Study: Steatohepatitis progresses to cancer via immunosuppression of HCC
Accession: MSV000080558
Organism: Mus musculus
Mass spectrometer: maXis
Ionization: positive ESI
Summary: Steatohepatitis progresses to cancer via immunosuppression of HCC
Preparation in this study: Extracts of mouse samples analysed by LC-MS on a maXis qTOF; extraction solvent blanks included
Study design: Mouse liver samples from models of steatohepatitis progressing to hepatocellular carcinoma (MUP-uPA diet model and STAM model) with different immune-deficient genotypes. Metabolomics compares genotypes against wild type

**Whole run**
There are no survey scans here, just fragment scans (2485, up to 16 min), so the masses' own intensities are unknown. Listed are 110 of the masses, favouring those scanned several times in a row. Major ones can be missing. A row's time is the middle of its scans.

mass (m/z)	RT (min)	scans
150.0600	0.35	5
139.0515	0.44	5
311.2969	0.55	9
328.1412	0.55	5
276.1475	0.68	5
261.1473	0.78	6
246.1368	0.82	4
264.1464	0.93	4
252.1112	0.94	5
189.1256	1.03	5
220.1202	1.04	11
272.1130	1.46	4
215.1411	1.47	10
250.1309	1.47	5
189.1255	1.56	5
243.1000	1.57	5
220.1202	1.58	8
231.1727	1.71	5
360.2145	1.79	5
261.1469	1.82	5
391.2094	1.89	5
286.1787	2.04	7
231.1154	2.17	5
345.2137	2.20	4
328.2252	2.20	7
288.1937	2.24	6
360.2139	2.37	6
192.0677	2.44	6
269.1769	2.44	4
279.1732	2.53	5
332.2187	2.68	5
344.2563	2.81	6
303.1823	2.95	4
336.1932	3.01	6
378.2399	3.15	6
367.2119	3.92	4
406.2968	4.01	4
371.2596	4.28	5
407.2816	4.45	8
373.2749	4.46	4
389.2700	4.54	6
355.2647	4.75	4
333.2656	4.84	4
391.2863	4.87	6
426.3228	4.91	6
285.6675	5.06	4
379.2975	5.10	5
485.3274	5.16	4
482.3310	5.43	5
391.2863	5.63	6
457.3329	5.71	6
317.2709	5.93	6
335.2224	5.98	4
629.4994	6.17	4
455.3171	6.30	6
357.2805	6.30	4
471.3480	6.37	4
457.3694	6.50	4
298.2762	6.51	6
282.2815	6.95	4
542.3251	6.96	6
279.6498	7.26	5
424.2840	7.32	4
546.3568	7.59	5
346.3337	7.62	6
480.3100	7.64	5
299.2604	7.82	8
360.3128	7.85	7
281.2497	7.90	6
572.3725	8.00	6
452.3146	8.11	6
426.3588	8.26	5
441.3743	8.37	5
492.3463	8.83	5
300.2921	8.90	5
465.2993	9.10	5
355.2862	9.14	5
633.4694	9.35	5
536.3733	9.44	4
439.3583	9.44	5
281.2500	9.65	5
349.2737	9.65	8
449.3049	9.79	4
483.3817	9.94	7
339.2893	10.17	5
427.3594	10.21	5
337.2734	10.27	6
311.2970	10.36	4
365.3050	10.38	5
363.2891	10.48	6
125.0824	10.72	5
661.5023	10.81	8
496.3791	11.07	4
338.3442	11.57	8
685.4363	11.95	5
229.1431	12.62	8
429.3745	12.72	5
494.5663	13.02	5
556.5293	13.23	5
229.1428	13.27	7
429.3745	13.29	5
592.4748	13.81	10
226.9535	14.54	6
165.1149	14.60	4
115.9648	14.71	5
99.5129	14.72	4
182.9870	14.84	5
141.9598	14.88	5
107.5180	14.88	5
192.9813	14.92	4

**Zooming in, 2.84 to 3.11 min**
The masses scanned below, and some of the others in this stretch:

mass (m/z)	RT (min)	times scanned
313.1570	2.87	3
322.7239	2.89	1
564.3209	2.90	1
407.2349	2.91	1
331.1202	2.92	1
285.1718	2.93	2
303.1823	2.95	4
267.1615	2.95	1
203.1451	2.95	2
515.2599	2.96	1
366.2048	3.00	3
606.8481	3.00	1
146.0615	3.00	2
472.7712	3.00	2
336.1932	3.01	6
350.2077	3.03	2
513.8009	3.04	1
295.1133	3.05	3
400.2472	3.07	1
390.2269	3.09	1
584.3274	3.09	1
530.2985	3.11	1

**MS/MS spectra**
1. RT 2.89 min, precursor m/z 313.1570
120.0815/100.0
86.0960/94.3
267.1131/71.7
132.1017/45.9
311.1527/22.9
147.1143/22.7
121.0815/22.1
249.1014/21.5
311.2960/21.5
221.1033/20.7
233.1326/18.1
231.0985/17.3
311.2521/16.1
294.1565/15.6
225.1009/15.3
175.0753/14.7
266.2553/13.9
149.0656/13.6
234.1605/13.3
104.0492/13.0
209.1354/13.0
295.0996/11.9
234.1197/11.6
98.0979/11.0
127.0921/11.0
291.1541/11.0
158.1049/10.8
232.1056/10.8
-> [M+H]+ of C18H20N2O3; a weak lead is Phe-Phe, NC(Cc1ccccc1)C(=O)NC(Cc1ccccc1)C(=O)O or something close to it. This scan alone may not settle the call. Estimated probability 0.53.
Peak formulas, by exact mass: m/z 86.0960 C5H12N+ | m/z 104.0492 C7H6N+ | m/z 120.0815 C8H10N+ | m/z 132.1017 C6H14NO2+ | m/z 147.1143 C6H15N2O2+ | m/z 175.0753 C11H11O2+ | m/z 267.1131 C16H15N2O2+

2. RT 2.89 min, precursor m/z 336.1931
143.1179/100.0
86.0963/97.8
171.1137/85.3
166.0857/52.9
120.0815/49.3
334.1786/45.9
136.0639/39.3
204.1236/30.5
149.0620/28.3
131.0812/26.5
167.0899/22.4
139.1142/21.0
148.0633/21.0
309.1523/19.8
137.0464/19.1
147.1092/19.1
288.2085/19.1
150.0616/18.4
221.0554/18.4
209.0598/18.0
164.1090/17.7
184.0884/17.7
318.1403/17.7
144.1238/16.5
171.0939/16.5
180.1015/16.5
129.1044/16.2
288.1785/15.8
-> Tentative composition C17H26N3O4+. Estimated probability 0.64.
Peak formulas, by exact mass: m/z 86.0963 C5H12N+ | m/z 120.0815 C8H10N+ | m/z 131.0812 C5H11N2O2+ | m/z 136.0639 C7H8N2O+• | m/z 143.1179 C7H15N2O+ | m/z 148.0633 C8H8N2O+• | m/z 171.1137 C8H15N2O2+ | m/z 180.1015 C10H14NO2+ | m/z 184.0884 C11H10N3+ | m/z 204.1236 C9H18NO4+ | m/z 221.0554 C10H9N2O4+
Ranked candidates for C17H25N3O4 [M+H]+: Gly-Leu-Phe, CC(C)CC(NC(=O)CN)C(=O)NC(Cc1ccccc1)C(=O)O (21%) | Leu-Gly-Phe, CC(C)CC(N)C(=O)NCC(=O)NC(Cc1ccccc1)C(=O)O (8%) | Gly-Ile-Phe, CCC(C)C(NC(=O)CN)C(=O)NC(Cc1ccccc1)C(=O)O (6%) | Ile-Gly-Phe, CCC(C)C(N)C(=O)NCC(=O)NC(Cc1ccccc1)C(=O)O (4%) | none of these (61%)

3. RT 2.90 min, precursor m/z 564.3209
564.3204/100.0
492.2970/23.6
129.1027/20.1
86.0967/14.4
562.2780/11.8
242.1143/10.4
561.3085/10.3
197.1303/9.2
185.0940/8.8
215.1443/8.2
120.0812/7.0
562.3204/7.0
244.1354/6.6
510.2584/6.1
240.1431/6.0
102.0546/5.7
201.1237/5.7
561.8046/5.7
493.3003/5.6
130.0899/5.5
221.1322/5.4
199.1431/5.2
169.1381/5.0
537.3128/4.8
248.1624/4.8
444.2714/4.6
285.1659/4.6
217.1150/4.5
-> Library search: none. No formula scored well. Small ions: 120.0812 C8H10N+, 102.0546 C4H8NO2+, 86.0967 C5H12N+.

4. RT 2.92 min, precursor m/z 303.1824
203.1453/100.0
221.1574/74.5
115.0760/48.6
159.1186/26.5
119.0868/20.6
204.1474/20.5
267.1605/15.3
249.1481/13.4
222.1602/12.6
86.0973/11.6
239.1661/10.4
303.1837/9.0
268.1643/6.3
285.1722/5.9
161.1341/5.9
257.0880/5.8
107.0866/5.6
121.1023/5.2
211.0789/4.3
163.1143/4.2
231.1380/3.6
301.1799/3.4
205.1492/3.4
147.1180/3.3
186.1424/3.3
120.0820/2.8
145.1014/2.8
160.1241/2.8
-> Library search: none. No formula scored well. Neutral losses: 2 H2O to 267.1605, CH2O2 + H2O to 239.1661. Small ions: 121.1023 C9H13+, 119.0868 C9H11+, 115.0760 C6H11O2+, 107.0866 C8H11+, 86.0973 C5H12N+.

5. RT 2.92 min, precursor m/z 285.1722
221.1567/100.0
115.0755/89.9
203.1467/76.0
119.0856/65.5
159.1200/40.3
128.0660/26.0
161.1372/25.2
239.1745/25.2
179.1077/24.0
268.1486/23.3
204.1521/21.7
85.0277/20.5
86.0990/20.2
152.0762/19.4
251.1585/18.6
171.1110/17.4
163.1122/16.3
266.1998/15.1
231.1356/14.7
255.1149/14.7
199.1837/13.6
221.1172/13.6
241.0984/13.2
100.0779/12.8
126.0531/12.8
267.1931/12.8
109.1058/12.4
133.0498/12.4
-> Composition C15H25O5+; not identified further. This scan alone may not settle the call. Some main peaks are unassigned, so the spectrum may be mixed.

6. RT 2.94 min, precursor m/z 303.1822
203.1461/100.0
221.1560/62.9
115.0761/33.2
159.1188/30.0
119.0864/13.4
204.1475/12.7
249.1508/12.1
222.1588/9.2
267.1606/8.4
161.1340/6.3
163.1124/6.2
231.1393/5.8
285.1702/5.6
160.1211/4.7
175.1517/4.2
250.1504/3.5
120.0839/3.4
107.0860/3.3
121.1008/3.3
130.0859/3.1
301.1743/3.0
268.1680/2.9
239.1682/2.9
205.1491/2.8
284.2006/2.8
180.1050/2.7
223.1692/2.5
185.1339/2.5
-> Composition C15H27O6+; not identified further. This ion alone may not settle the call. Some main peaks are unassigned, so the spectrum may be mixed.

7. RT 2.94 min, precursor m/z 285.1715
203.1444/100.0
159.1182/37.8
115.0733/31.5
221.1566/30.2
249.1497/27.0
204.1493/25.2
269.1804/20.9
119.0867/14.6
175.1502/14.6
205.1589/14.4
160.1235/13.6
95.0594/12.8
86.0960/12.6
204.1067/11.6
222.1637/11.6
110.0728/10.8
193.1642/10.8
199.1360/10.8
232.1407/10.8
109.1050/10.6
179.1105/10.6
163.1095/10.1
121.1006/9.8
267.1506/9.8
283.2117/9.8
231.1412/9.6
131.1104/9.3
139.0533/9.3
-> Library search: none. No formula scored well. Neutral losses: 2 H2O to 249.1497, CH2O2 + H2O to 221.1566. Small ions: 119.0867 C9H11+, 86.0960 C5H12N+.

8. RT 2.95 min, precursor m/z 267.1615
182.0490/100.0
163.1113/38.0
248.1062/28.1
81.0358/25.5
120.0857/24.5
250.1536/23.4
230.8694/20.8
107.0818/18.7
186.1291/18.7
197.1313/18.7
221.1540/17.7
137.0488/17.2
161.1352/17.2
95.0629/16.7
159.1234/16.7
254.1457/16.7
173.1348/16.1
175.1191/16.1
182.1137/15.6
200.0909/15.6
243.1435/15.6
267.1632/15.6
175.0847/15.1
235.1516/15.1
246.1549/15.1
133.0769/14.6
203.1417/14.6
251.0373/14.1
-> Tentative composition C15H23O4+. This scan alone may not settle the call.

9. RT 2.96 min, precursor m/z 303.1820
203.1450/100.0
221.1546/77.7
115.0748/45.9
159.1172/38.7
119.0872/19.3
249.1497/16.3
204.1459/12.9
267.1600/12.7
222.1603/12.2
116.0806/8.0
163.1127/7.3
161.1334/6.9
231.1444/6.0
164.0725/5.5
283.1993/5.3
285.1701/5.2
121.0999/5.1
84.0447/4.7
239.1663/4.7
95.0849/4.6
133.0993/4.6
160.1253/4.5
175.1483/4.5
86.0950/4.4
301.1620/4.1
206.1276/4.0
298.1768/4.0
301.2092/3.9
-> Composition C15H27O6+; not identified further. This ion alone may not settle the call. Estimated probability 0.93.
Peak formulas, by exact mass: m/z 95.0849 C7H11+ | m/z 115.0748 C6H11O2+ | m/z 159.1172 C12H15+ | m/z 161.1334 C12H17+ | m/z 163.1127 C11H15O+ | m/z 175.1483 C13H19+ | m/z 221.1546 C14H21O2+ | m/z 239.1663 C14H23O3+ | m/z 249.1497 C15H21O3+ | m/z 267.1600 C15H23O4+ | m/z 285.1701 C15H25O5+

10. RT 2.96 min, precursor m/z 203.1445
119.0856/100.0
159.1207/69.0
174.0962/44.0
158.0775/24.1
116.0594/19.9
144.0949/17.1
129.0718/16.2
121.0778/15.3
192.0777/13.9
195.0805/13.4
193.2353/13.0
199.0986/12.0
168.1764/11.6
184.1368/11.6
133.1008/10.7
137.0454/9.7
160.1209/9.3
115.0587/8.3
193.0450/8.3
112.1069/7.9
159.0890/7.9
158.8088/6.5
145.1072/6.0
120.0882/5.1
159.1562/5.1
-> Composition C14H19O+; not identified further. This scan alone may not settle the call.

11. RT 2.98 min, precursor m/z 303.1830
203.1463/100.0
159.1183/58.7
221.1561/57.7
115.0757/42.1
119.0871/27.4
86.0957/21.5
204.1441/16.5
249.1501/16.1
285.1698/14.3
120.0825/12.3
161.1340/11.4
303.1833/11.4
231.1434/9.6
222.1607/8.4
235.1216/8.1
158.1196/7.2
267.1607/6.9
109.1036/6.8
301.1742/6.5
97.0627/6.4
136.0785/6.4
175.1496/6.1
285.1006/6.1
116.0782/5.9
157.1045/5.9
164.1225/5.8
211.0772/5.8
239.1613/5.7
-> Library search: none. No formula scored well. Neutral losses: 3 H2O to 249.1501. Small ions: 159.1183 C12H15+.

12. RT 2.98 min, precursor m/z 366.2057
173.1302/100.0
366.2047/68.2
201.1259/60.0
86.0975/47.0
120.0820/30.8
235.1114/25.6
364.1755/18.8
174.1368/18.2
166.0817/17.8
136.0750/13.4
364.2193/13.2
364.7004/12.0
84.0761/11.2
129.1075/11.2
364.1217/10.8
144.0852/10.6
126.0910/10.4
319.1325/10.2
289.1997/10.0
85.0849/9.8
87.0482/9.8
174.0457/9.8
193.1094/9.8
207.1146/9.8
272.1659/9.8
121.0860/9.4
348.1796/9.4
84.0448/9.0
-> Composition C18H28N3O5+; not identified further. This scan alone may not settle the call.

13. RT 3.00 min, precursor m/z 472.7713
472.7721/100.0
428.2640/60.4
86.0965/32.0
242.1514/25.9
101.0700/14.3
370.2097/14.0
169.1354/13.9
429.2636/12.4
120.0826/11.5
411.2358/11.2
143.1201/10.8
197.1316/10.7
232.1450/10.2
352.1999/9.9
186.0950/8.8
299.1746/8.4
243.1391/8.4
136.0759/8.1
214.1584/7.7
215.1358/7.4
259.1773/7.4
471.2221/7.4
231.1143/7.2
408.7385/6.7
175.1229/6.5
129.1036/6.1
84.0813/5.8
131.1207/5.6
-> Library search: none. No formula scored well. Small ions: 129.1036 C6H13N2O+, 86.0965 C5H12N+, 84.0813 C5H10N+.

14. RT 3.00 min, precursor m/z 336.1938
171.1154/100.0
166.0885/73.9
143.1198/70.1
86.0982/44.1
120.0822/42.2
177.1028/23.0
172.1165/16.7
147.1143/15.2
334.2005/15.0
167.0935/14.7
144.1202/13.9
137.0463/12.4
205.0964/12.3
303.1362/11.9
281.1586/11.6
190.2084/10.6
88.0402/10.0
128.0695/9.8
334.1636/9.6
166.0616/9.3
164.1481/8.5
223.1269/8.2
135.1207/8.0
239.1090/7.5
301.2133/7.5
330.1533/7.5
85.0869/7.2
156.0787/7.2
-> Tentative composition C17H26N3O4+.

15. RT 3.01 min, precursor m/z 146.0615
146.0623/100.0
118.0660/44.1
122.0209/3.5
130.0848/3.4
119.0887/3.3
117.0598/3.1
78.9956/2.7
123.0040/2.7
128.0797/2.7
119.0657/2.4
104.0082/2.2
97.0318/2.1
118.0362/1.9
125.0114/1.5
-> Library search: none. No formula scored well. Neutral losses: CO to 118.0660. Small ions: 118.0660 C8H8N+.

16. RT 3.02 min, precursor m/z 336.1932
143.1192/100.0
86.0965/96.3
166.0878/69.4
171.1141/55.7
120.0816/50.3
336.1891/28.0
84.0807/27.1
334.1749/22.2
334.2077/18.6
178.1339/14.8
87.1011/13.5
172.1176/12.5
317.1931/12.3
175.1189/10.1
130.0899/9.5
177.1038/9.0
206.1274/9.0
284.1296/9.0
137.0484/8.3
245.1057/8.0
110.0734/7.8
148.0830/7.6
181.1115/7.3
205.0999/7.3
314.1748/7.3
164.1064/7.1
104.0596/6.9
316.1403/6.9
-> Likely formula C17H25N3O4 ([M+H]+, ion C17H26N3O4+). Estimated probability 0.81.
Peak formulas, by exact mass: m/z 84.0807 C5H10N+ | m/z 86.0965 C5H12N+ | m/z 120.0816 C8H10N+ | m/z 143.1192 C7H15N2O+ | m/z 166.0878 C9H12NO2+ | m/z 171.1141 C8H15N2O2+ | m/z 177.1038 C10H13N2O+ | m/z 178.1339 C10H16N3+ | m/z 336.1891 precursor
Ranked candidates for C17H25N3O4 [M+H]+: Gly-Leu-Phe, CC(C)CC(NC(=O)CN)C(=O)NC(Cc1ccccc1)C(=O)O (31%) | Leu-Gly-Phe, CC(C)CC(N)C(=O)NCC(=O)NC(Cc1ccccc1)C(=O)O (12%) | Ala-Val-Phe, CC(N)C(=O)NC(C(=O)NC(Cc1ccccc1)C(=O)O)C(C)C (11%) | Gly-Ile-Phe, CCC(C)C(NC(=O)CN)C(=O)NC(Cc1ccccc1)C(=O)O (8%) | Ile-Gly-Phe, CCC(C)C(N)C(=O)NCC(=O)NC(Cc1ccccc1)C(=O)O (4%) | none of these (34%)

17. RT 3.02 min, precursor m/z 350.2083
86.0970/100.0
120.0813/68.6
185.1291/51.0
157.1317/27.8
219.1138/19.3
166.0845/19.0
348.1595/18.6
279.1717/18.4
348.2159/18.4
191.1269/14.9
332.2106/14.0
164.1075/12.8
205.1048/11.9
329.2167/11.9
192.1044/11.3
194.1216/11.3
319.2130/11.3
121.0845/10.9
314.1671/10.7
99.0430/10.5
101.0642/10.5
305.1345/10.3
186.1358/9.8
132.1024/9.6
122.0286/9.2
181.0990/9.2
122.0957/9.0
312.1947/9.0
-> Likely formula C18H27N3O4 ([M+H]+, ion C18H28N3O4+). Estimated probability 0.81.
Peak formulas, by exact mass: m/z 86.0970 C5H12N+ | m/z 120.0813 C8H10N+ | m/z 132.1024 C6H14NO2+ | m/z 164.1075 C10H14NO+ | m/z 185.1291 C9H17N2O2+ | m/z 219.1138 C12H15N2O2+ | m/z 279.1717 C15H23N2O3+ | m/z 312.1947 C15H26N3O4+
Ranked candidates for C18H27N3O4 [M+H]+: Ala-Leu-Phe, CC(C)CC(NC(=O)C(C)N)C(=O)NC(Cc1ccccc1)C(=O)O (15%) | Leu-Ala-Phe, CC(C)CC(N)C(=O)NC(C)C(=O)NC(Cc1ccccc1)C(=O)O (10%) | Ala-Phe-Leu, CC(C)CC(NC(=O)C(Cc1ccccc1)NC(=O)C(C)N)C(=O)O (4%) | Ile-Ala-Phe, CCC(C)C(N)C(=O)NC(C)C(=O)NC(Cc1ccccc1)C(=O)O (4%) | none of these (67%)

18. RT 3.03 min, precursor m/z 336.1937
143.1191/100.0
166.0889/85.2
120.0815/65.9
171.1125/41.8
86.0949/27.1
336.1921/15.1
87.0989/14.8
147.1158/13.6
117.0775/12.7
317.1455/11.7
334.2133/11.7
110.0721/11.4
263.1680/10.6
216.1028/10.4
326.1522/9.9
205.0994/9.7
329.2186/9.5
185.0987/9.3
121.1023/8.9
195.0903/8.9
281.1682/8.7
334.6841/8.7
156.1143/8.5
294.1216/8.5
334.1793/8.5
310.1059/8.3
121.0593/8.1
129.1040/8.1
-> Tentative composition C17H26N3O4+. Estimated probability 0.62.
Peak formulas, by exact mass: m/z 110.0721 C5H8N3+ | m/z 120.0815 C8H10N+ | m/z 121.1023 C9H13+ | m/z 143.1191 C7H15N2O+ | m/z 156.1143 C7H14N3O+ | m/z 171.1125 C8H15N2O2+ | m/z 216.1028 C13H14NO2+ | m/z 336.1921 precursor
Ranked candidates for C17H25N3O4 [M+H]+: Gly-Leu-Phe, CC(C)CC(NC(=O)CN)C(=O)NC(Cc1ccccc1)C(=O)O (31%) | Leu-Gly-Phe, CC(C)CC(N)C(=O)NCC(=O)NC(Cc1ccccc1)C(=O)O (8%) | Gly-Ile-Phe, CCC(C)C(NC(=O)CN)C(=O)NC(Cc1ccccc1)C(=O)O (4%) | none of these (57%)

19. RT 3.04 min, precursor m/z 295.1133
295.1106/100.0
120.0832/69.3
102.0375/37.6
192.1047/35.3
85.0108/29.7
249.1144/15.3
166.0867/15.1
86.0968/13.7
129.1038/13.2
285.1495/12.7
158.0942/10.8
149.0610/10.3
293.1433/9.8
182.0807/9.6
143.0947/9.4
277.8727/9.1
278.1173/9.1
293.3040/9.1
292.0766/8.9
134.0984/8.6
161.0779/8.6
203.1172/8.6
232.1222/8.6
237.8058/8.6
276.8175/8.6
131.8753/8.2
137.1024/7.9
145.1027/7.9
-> Composition C14H19N2O3S+; not identified further. This scan alone may not settle the call.

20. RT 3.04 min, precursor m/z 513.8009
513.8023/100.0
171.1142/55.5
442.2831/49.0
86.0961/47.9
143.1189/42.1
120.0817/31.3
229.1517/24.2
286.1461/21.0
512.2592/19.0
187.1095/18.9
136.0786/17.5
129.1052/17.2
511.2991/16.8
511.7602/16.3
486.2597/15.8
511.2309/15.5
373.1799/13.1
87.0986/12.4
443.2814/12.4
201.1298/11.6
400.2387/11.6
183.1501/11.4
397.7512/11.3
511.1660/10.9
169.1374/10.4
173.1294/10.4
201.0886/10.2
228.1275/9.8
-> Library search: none. No formula scored well. Small ions: 143.1189 C7H15N2O+, 120.0817 C8H10N+, 86.0961 C5H12N+.

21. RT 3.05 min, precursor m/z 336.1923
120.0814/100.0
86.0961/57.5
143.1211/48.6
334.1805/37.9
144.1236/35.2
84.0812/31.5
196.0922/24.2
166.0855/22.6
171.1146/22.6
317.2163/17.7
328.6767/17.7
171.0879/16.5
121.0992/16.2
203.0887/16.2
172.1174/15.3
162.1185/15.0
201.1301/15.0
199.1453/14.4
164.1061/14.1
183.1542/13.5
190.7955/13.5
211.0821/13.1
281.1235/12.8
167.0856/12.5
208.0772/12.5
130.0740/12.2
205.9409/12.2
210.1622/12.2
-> Tentative composition C17H26N3O4+.

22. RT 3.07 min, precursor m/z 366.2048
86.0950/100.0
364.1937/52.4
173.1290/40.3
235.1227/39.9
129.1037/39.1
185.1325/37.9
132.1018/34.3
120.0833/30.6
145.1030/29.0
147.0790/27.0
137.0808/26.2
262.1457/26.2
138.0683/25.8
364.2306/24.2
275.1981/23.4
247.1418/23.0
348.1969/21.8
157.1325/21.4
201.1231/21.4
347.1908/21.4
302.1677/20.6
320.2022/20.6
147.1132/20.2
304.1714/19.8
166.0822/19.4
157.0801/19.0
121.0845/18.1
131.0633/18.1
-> Composition C18H28N3O5+; not identified further. This scan alone may not settle the call.

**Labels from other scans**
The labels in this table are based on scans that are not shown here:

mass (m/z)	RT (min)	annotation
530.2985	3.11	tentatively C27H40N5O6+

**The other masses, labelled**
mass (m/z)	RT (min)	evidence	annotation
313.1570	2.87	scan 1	tentatively Phe-Phe or an isomer, C18H20N2O3 [M+H]+
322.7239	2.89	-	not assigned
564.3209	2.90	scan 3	not assigned
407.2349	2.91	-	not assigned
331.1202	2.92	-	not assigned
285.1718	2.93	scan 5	probably C15H25O5+ (the spectrum may be mixed)
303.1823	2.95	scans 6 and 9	probably C15H27O6+ (the spectrum may be mixed)
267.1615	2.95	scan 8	tentatively C15H23O4+
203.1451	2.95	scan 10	probably C14H19O+
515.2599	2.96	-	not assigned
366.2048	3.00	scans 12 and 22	probably C18H28N3O5+
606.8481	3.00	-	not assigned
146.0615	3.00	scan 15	not assigned
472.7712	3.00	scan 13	not assigned
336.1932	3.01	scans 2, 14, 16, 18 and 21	probably C17H25N3O4 [M+H]+
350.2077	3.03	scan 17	probably C18H27N3O4 [M+H]+
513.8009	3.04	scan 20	not assigned
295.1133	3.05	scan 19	probably C14H19N2O3S+
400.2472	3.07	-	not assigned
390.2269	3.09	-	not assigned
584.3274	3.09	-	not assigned